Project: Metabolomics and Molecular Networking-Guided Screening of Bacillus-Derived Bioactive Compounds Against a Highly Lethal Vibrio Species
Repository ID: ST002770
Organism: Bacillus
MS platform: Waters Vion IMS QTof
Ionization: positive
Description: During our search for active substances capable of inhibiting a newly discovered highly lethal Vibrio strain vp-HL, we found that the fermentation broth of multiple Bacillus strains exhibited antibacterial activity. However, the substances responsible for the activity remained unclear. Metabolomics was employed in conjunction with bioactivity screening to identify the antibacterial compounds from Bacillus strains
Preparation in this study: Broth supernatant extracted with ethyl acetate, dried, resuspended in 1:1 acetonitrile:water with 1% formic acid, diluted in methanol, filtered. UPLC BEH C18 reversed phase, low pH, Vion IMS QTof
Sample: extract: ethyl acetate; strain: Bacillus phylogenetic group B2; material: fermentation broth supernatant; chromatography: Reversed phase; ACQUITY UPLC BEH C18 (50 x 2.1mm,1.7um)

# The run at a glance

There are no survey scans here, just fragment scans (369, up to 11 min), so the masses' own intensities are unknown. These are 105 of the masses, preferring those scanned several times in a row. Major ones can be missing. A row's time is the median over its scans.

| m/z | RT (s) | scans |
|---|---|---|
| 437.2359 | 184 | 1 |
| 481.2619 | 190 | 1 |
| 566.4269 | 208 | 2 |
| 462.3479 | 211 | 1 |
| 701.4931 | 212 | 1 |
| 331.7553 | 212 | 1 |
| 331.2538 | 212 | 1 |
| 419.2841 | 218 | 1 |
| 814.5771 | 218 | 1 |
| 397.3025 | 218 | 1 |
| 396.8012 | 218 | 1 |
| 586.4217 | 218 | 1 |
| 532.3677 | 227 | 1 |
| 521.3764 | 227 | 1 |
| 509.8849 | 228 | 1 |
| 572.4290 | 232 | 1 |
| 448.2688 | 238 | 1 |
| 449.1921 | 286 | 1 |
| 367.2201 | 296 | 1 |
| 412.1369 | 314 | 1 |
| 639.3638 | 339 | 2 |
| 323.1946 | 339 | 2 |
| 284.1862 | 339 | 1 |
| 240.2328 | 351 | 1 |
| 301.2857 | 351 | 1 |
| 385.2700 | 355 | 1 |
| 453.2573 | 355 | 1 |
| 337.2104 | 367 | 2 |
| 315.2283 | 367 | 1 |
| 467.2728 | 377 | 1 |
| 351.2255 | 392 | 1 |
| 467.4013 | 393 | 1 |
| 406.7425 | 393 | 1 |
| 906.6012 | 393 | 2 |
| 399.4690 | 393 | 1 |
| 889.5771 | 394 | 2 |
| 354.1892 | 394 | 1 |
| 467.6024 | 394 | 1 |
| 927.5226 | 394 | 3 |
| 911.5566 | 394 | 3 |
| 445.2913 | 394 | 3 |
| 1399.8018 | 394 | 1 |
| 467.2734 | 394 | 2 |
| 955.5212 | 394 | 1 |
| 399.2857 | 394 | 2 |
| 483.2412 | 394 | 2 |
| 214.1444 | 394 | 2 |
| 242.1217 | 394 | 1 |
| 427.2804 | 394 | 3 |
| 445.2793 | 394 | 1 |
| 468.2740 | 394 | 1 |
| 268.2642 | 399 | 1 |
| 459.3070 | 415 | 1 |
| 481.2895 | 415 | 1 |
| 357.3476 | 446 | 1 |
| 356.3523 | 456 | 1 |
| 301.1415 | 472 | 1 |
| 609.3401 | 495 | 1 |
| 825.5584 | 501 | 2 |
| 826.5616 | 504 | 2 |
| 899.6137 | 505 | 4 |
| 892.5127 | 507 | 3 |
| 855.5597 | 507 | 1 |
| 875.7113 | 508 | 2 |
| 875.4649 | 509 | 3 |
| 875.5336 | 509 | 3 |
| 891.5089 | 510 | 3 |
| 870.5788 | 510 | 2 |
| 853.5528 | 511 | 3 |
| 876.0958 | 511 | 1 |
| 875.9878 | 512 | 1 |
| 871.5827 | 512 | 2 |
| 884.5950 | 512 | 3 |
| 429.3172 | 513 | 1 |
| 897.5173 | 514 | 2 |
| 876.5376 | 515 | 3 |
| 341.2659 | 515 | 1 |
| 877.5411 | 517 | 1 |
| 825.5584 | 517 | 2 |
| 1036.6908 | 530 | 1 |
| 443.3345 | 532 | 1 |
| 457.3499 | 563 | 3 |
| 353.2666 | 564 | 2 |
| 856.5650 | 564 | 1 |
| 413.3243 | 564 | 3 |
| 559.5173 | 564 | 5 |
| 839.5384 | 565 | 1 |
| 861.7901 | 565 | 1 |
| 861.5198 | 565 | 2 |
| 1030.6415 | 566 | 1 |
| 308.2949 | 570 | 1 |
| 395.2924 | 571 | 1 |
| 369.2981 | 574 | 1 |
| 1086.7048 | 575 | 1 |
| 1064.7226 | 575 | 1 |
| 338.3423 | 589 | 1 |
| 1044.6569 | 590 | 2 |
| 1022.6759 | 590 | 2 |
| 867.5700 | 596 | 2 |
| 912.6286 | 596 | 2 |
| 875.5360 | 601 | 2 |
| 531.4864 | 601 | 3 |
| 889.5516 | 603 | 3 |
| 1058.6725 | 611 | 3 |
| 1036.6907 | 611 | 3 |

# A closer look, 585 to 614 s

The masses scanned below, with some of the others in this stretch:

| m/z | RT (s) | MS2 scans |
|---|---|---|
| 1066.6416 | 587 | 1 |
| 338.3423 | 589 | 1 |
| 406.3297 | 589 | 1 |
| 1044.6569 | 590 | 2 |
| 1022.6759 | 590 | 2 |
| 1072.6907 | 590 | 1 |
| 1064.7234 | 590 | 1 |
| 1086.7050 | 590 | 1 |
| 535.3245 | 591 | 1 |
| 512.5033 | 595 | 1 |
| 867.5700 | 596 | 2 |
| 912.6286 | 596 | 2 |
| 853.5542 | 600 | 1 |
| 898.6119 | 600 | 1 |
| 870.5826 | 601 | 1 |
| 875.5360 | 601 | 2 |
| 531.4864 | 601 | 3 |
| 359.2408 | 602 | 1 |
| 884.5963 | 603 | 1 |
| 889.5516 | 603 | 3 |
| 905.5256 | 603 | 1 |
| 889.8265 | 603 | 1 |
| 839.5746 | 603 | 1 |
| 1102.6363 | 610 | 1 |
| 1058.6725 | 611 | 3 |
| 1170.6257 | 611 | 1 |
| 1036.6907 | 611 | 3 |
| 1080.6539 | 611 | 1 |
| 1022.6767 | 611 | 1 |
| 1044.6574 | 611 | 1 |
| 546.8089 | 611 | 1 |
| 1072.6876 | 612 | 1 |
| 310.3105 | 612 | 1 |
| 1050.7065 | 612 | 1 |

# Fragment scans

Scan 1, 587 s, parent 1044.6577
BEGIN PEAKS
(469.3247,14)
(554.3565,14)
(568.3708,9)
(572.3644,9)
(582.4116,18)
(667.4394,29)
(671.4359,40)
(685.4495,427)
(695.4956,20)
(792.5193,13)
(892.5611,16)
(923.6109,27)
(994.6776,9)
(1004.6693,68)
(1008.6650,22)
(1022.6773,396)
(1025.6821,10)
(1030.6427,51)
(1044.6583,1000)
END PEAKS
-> Likely Surfactin B, CC(C)CCCCCCCCC1CC(=O)NC(CCC(=O)O)C(=O)NC(CC(C)C)C(=O)NC(CC(C)C)C(=O)NC(C(C)C)C(=O)NC(CC(=O)O)C(=O)NC(CC(C)C)C(=O)NC(CC(C)C)C(=O)O1 or a close isomer (C52H91N7O13, [M+Na]+). Class: Peptidomimetics.
Fragment ions:
  1044.6583 = C52H91N7NaO13+ (precursor)
  1030.6427 = C51H89N7NaO13+ loss of CH2
  1004.6693 = C52H90N7O12+ loss of HNaO

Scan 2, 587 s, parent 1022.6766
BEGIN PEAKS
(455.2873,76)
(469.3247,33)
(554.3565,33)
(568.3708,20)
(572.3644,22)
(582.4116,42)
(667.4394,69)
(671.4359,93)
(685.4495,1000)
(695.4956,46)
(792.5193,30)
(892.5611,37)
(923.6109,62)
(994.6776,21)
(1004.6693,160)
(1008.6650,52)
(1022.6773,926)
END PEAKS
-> Appears at about the same time as scan 1, and together they fit one molecule, C52H91N7O13, as [M+Na]+ there and [M+H]+ here. That would make the ion C52H92N7O13+.
Fragment ions:
  1022.6773 = C52H92N7O13+ (precursor)
  1004.6693 = C52H90N7O12+ loss of H2O

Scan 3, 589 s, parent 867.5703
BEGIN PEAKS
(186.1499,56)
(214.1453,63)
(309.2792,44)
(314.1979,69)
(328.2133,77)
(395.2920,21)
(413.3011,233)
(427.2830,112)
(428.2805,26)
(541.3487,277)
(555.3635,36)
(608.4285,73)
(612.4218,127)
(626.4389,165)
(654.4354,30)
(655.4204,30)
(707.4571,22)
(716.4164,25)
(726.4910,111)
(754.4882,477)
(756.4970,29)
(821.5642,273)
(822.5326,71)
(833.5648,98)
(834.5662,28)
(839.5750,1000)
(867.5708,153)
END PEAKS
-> Mass differences fit CO to 839.5750, CH2O2 to 821.5642.

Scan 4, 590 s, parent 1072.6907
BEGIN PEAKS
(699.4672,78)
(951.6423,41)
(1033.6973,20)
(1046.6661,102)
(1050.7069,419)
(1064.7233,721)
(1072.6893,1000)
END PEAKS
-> Ion formula probably C54H95N7NaO13+. Another ion of the same compound would help confirm this. Some main peaks are unassigned, so the spectrum may be mixed.

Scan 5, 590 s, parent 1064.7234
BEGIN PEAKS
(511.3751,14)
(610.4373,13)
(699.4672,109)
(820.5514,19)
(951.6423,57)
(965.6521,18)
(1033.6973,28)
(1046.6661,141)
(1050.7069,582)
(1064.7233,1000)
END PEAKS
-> Ion formula probably C55H98N7O13+. This scan alone may not settle the call.
Fragment ions:
  1064.7233 = C55H98N7O13+ (precursor)
  1050.7069 = C54H96N7O13+ loss of CH2

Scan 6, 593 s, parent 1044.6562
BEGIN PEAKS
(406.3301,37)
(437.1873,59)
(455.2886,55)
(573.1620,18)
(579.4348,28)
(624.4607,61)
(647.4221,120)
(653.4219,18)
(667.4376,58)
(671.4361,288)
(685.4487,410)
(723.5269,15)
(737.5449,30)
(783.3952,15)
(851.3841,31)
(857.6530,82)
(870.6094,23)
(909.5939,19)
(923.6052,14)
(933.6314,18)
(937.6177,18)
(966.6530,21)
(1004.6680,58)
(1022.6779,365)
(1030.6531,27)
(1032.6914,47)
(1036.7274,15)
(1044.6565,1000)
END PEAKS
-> Ion formula probably C52H91N7NaO13+.
Fragment ions:
  1044.6565 = C52H91N7NaO13+ (precursor)
  1004.6680 = C52H90N7O12+ loss of HNaO

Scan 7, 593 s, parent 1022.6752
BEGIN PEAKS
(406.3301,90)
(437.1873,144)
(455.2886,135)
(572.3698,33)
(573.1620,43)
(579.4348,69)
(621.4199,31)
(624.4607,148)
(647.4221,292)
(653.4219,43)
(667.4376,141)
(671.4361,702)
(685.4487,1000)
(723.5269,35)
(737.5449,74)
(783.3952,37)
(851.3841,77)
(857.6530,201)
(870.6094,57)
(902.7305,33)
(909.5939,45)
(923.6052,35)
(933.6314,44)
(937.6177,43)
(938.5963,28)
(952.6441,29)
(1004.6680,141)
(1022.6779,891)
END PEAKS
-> Elutes with scan 1, and the two masses fit one molecule, C52H91N7O13, as [M+Na]+ there and [M+H]+ here. Likely Surfactin B, CC(C)CCCCCCCCC1CC(=O)NC(CCC(=O)O)C(=O)NC(CC(C)C)C(=O)NC(CC(C)C)C(=O)NC(C(C)C)C(=O)NC(CC(=O)O)C(=O)NC(CC(C)C)C(=O)NC(CC(C)C)C(=O)O1 or a close isomer (C52H91N7O13, [M+H]+).
Fragment ions:
  1022.6779 = C52H92N7O13+ (precursor)
  1004.6680 = C52H90N7O12+ loss of H2O
  937.6177 = C48H85N6O12+ loss of C4H7NO
  933.6314 = C49H85N6O11+ loss of C3H7NO2

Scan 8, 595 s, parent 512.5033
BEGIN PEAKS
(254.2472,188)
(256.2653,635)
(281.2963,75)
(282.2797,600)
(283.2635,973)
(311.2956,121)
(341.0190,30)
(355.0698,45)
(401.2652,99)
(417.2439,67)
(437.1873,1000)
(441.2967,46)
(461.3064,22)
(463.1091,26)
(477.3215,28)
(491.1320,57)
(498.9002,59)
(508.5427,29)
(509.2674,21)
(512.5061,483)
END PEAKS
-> Ion formula C32H66NO3+; adduct and structure open. This scan alone may not settle the call.
Fragment ions:
  512.5061 = C32H66NO3+ (precursor)
  311.2956 = C20H39O2+
  283.2635 = C18H35O2+
  282.2797 = C18H36NO+
  254.2472 = C16H32NO+

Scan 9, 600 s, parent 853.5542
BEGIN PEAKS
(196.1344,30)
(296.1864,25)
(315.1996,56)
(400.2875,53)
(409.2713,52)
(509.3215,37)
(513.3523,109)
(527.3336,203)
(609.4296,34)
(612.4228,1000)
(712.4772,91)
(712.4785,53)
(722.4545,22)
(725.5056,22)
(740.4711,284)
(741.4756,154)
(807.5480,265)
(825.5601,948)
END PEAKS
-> Ion formula probably C45H73N8O8+.
Fragment ions:
  825.5601 = C44H73N8O7+ loss of CO
  807.5480 = C44H71N8O6+ loss of CH2O2
  741.4756 = C41H65N4O8+
  400.2875 = C14H38N7O6+
  315.1996 = C9H27N6O6+

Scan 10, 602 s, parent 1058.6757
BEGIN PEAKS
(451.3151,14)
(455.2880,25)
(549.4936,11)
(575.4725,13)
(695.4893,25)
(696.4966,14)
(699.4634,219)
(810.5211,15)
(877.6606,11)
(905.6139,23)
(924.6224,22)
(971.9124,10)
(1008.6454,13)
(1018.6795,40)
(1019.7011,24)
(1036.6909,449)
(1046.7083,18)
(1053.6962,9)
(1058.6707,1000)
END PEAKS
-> Ion formula probably C53H93N7NaO13+.

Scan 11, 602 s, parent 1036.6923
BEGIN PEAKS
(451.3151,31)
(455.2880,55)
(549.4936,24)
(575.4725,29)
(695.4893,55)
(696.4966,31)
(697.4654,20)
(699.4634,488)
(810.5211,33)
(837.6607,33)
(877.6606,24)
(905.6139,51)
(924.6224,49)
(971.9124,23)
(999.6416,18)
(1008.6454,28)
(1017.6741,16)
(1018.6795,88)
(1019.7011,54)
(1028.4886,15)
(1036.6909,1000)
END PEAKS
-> Tentatively Pumilacidin B, CC(C)CCCCCCCCCC1CC(=O)NC(CCC(=O)O)C(=O)NC(CC(C)C)C(=O)NC(CC(C)C)C(=O)NC(CC(C)C)C(=O)NC(CC(=O)O)C(=O)NC(CC(C)C)C(=O)NC(C(C)C)C(=O)O1 or a related isomer (C53H93N7O13, [M+H]+). Class: Peptidomimetics.
Fragment ions:
  1036.6909 = C53H94N7O13+ (precursor)
  1018.6795 = C53H92N7O12+ loss of H2O
  924.6224 = C48H86N5O12+
  575.4725 = C30H63N4O6+

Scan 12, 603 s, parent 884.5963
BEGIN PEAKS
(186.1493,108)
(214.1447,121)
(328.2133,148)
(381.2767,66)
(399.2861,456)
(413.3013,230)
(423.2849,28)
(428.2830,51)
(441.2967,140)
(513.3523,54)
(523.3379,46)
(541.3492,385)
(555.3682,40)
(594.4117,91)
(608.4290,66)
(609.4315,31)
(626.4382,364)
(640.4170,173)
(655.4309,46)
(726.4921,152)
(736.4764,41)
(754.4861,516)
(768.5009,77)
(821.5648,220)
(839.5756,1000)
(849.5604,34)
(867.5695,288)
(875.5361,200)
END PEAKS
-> Mass differences fit NH3 to 867.5695, CH3NO to 839.5756.

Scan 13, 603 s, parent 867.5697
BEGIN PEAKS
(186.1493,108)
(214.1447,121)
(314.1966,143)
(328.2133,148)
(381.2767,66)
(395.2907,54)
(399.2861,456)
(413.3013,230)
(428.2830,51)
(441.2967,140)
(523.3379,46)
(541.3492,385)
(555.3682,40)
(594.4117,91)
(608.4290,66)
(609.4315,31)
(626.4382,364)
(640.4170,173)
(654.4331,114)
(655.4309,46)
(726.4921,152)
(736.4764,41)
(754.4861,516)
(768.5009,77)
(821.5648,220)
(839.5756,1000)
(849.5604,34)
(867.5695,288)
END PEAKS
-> Mass differences fit CO to 839.5756, CH2O2 to 821.5648.

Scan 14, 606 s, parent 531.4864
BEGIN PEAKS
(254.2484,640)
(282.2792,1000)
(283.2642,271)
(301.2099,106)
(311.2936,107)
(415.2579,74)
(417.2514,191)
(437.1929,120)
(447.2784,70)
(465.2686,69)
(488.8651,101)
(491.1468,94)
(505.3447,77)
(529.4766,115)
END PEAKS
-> Tentative formulas, best first: C34H63N2O2+, score 0.22.

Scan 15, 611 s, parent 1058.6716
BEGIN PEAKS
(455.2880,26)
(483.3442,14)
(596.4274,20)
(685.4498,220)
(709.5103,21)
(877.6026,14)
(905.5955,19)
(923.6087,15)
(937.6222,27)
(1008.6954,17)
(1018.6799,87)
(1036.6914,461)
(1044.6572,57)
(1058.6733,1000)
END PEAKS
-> Appears at about the same time as scan 11, and the two masses fit one molecule, C53H93N7O13, as [M+H]+ there and [M+Na]+ here. So this ion is probably C53H93N7NaO13+.

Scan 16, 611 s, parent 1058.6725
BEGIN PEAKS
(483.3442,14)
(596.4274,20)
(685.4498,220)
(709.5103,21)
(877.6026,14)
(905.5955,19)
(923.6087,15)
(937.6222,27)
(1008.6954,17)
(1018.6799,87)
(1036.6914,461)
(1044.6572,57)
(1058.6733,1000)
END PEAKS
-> Appears at about the same time as scan 11, and together they fit one molecule, C53H93N7O13, as [M+H]+ there and [M+Na]+ here. That would make the ion C53H93N7NaO13+.

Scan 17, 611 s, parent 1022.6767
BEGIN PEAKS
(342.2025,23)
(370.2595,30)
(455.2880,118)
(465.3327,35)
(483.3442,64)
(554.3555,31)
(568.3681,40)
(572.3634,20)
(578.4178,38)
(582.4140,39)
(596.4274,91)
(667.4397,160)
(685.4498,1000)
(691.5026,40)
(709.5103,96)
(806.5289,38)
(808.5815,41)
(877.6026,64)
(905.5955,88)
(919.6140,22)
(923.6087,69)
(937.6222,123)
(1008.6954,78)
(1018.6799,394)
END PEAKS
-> Likely Surfactin B, CC(C)CCCCCCCCC1CC(=O)NC(CCC(=O)O)C(=O)NC(CC(C)C)C(=O)NC(CC(C)C)C(=O)NC(C(C)C)C(=O)NC(CC(=O)O)C(=O)NC(CC(C)C)C(=O)NC(CC(C)C)C(=O)O1 or a close isomer (C52H91N7O13, [M+H]+). Class: Peptidomimetics.
Fragment ions:
  937.6222 = C48H85N6O12+ loss of C4H7NO
  923.6087 = C47H83N6O12+ loss of C5H9NO

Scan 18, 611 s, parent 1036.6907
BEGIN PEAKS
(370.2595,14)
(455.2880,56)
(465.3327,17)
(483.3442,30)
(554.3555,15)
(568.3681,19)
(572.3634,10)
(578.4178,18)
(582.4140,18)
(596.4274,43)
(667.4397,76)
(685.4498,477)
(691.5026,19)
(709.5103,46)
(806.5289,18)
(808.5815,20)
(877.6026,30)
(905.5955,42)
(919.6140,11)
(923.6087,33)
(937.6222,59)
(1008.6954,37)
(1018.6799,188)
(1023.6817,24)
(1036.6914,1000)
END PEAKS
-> Ion formula C53H94N7O13+; adduct and structure open. Class: Peptidomimetics.
Fragment ions:
  1036.6914 = C53H94N7O13+ (precursor)
  1018.6799 = C53H92N7O12+ loss of H2O
  1008.6954 = C52H94N7O12+ loss of CO
  937.6222 = C48H85N6O12+ loss of C5H9NO

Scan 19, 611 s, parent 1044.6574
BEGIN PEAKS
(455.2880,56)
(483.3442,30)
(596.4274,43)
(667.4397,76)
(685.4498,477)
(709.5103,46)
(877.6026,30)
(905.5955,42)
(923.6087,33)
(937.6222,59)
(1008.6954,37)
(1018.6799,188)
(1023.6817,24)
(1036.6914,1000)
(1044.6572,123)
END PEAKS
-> Appears at about the same time as scan 17, and together they fit one molecule, C52H91N7O13, as [M+H]+ there and [M+Na]+ here. The ion is then C52H91N7NaO13+.

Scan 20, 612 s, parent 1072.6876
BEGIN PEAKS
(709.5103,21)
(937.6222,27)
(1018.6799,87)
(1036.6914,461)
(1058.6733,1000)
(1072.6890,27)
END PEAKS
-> Ion formula probably C54H95N7NaO13+.
Fragment ions:
  1072.6890 = C54H95N7NaO13+ (precursor)
  1058.6733 = C53H93N7NaO13+ loss of CH2

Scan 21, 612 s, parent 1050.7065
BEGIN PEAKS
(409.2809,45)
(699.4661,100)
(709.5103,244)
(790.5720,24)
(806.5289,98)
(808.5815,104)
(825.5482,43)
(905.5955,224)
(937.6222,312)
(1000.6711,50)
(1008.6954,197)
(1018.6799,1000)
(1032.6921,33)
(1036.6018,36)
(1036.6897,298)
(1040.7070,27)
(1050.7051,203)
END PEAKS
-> Ion formula probably C54H96N7O13+.
Candidates for C54H95N7O13 [M+H]+, with the chance of each:
  CCC(C)CCCCCCCCC1CC(=O)NC(CCC(=O)OC)C(=O)NC(CC(C)C)C(=O)NC(CC(C)C)C(=O)NC(C(C)C)C(=O)NC(CC(=O)O)C(=O)NC(CC(C)C)C(=O)NC(CC(C)C)C(=O)O1 4%
  COC(=O)CCC1NC(=O)CC(CCCCCCCCC(C)C)OC(=O)C(CC(C)C)NC(=O)C(CC(C)C)NC(=O)C(CC(=O)OC)NC(=O)C(C(C)C)NC(=O)C(CC(C)C)NC(=O)C(CC(C)C)NC1=O 4%
  Daitocidin B1, CCCCCCCCCCCCC1CC(O)=NC(CCC(=O)O)C(O)=NC(CC(C)C)C(O)=NC(CC(C)C)C(O)=NC(CC(C)C)C(O)=NC(CC(=O)O)C(O)=NC(CC(C)C)C(O)=NC(C(C)CC)C(=O)O1 3%
  other 89%
Fragment ions:
  1050.7051 = C54H96N7O13+ (precursor)
  1036.6897 = C53H94N7O13+ loss of CH2
  1018.6799 = C53H92N7O12+ loss of CH4O
  1008.6954 = C52H94N7O12+ loss of C2H2O
  1000.6711 = C53H90N7O11+
  806.5289 = C42H72N5O10+

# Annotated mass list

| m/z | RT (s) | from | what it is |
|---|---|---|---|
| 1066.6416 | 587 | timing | probably [M+2Na-H]+ of the molecule that gives 1022.6759 (likely Surfactin B or an isomer) |
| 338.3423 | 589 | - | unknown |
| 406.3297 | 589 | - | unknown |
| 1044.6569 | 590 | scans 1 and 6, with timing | probably [M+Na]+ of the molecule that gives 1022.6759 (likely Surfactin B or an isomer) |
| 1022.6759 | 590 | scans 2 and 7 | likely Surfactin B or an isomer, C52H91N7O13 [M+H]+ |
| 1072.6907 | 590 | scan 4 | tentatively C54H95N7NaO13+ (the spectrum may be mixed) |
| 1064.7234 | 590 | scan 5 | tentatively C55H98N7O13+ |
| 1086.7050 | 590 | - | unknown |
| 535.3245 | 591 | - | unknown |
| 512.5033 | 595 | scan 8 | probably C32H66NO3+ |
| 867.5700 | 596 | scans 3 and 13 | unknown |
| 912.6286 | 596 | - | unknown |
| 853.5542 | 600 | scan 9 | tentatively C45H73N8O8+ |
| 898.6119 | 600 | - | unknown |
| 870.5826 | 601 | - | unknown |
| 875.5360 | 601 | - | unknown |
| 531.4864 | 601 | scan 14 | unknown |
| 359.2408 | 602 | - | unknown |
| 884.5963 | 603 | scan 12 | unknown |
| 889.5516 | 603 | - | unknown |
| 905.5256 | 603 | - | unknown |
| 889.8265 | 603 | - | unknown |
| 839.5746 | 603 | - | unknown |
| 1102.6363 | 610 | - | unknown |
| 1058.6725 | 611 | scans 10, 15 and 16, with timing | probably [M+Na]+ of the molecule that gives 1036.6907 (tentatively Pumilacidin B or an isomer) |
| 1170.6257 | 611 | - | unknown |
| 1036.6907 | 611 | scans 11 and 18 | tentatively Pumilacidin B or an isomer, C53H93N7O13 [M+H]+ |
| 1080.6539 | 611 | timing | probably [M+2Na-H]+ of the molecule that gives 1036.6907 (tentatively Pumilacidin B or an isomer) |
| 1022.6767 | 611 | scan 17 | likely Surfactin B or an isomer, C52H91N7O13 [M+H]+ |
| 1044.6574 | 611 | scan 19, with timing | probably [M+Na]+ of the molecule that gives 1022.6767 (likely Surfactin B or an isomer) |
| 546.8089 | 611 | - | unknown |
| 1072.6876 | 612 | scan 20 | tentatively C54H95N7NaO13+ |
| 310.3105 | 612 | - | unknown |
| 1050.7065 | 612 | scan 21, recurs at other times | tentatively C54H96N7O13+ (perhaps background, or a peak's tail) |

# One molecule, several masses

- At 590 s, 3 masses probably come from one molecule, likely Surfactin B or an isomer (C52H91N7O13): 1022.6759 [M+H]+, 1044.6569 [M+Na]+ and 1066.6416 [M+2Na-H]+.
- At 611 s, 3 masses probably come from one molecule, tentatively Pumilacidin B or an isomer (C53H93N7O13): 1036.6907 [M+H]+, 1058.6725 [M+Na]+ and 1080.6539 [M+2Na-H]+.
- At 611 s, 2 masses probably come from one molecule, likely Surfactin B or an isomer (C52H91N7O13): 1022.6767 [M+H]+ and 1044.6574 [M+Na]+.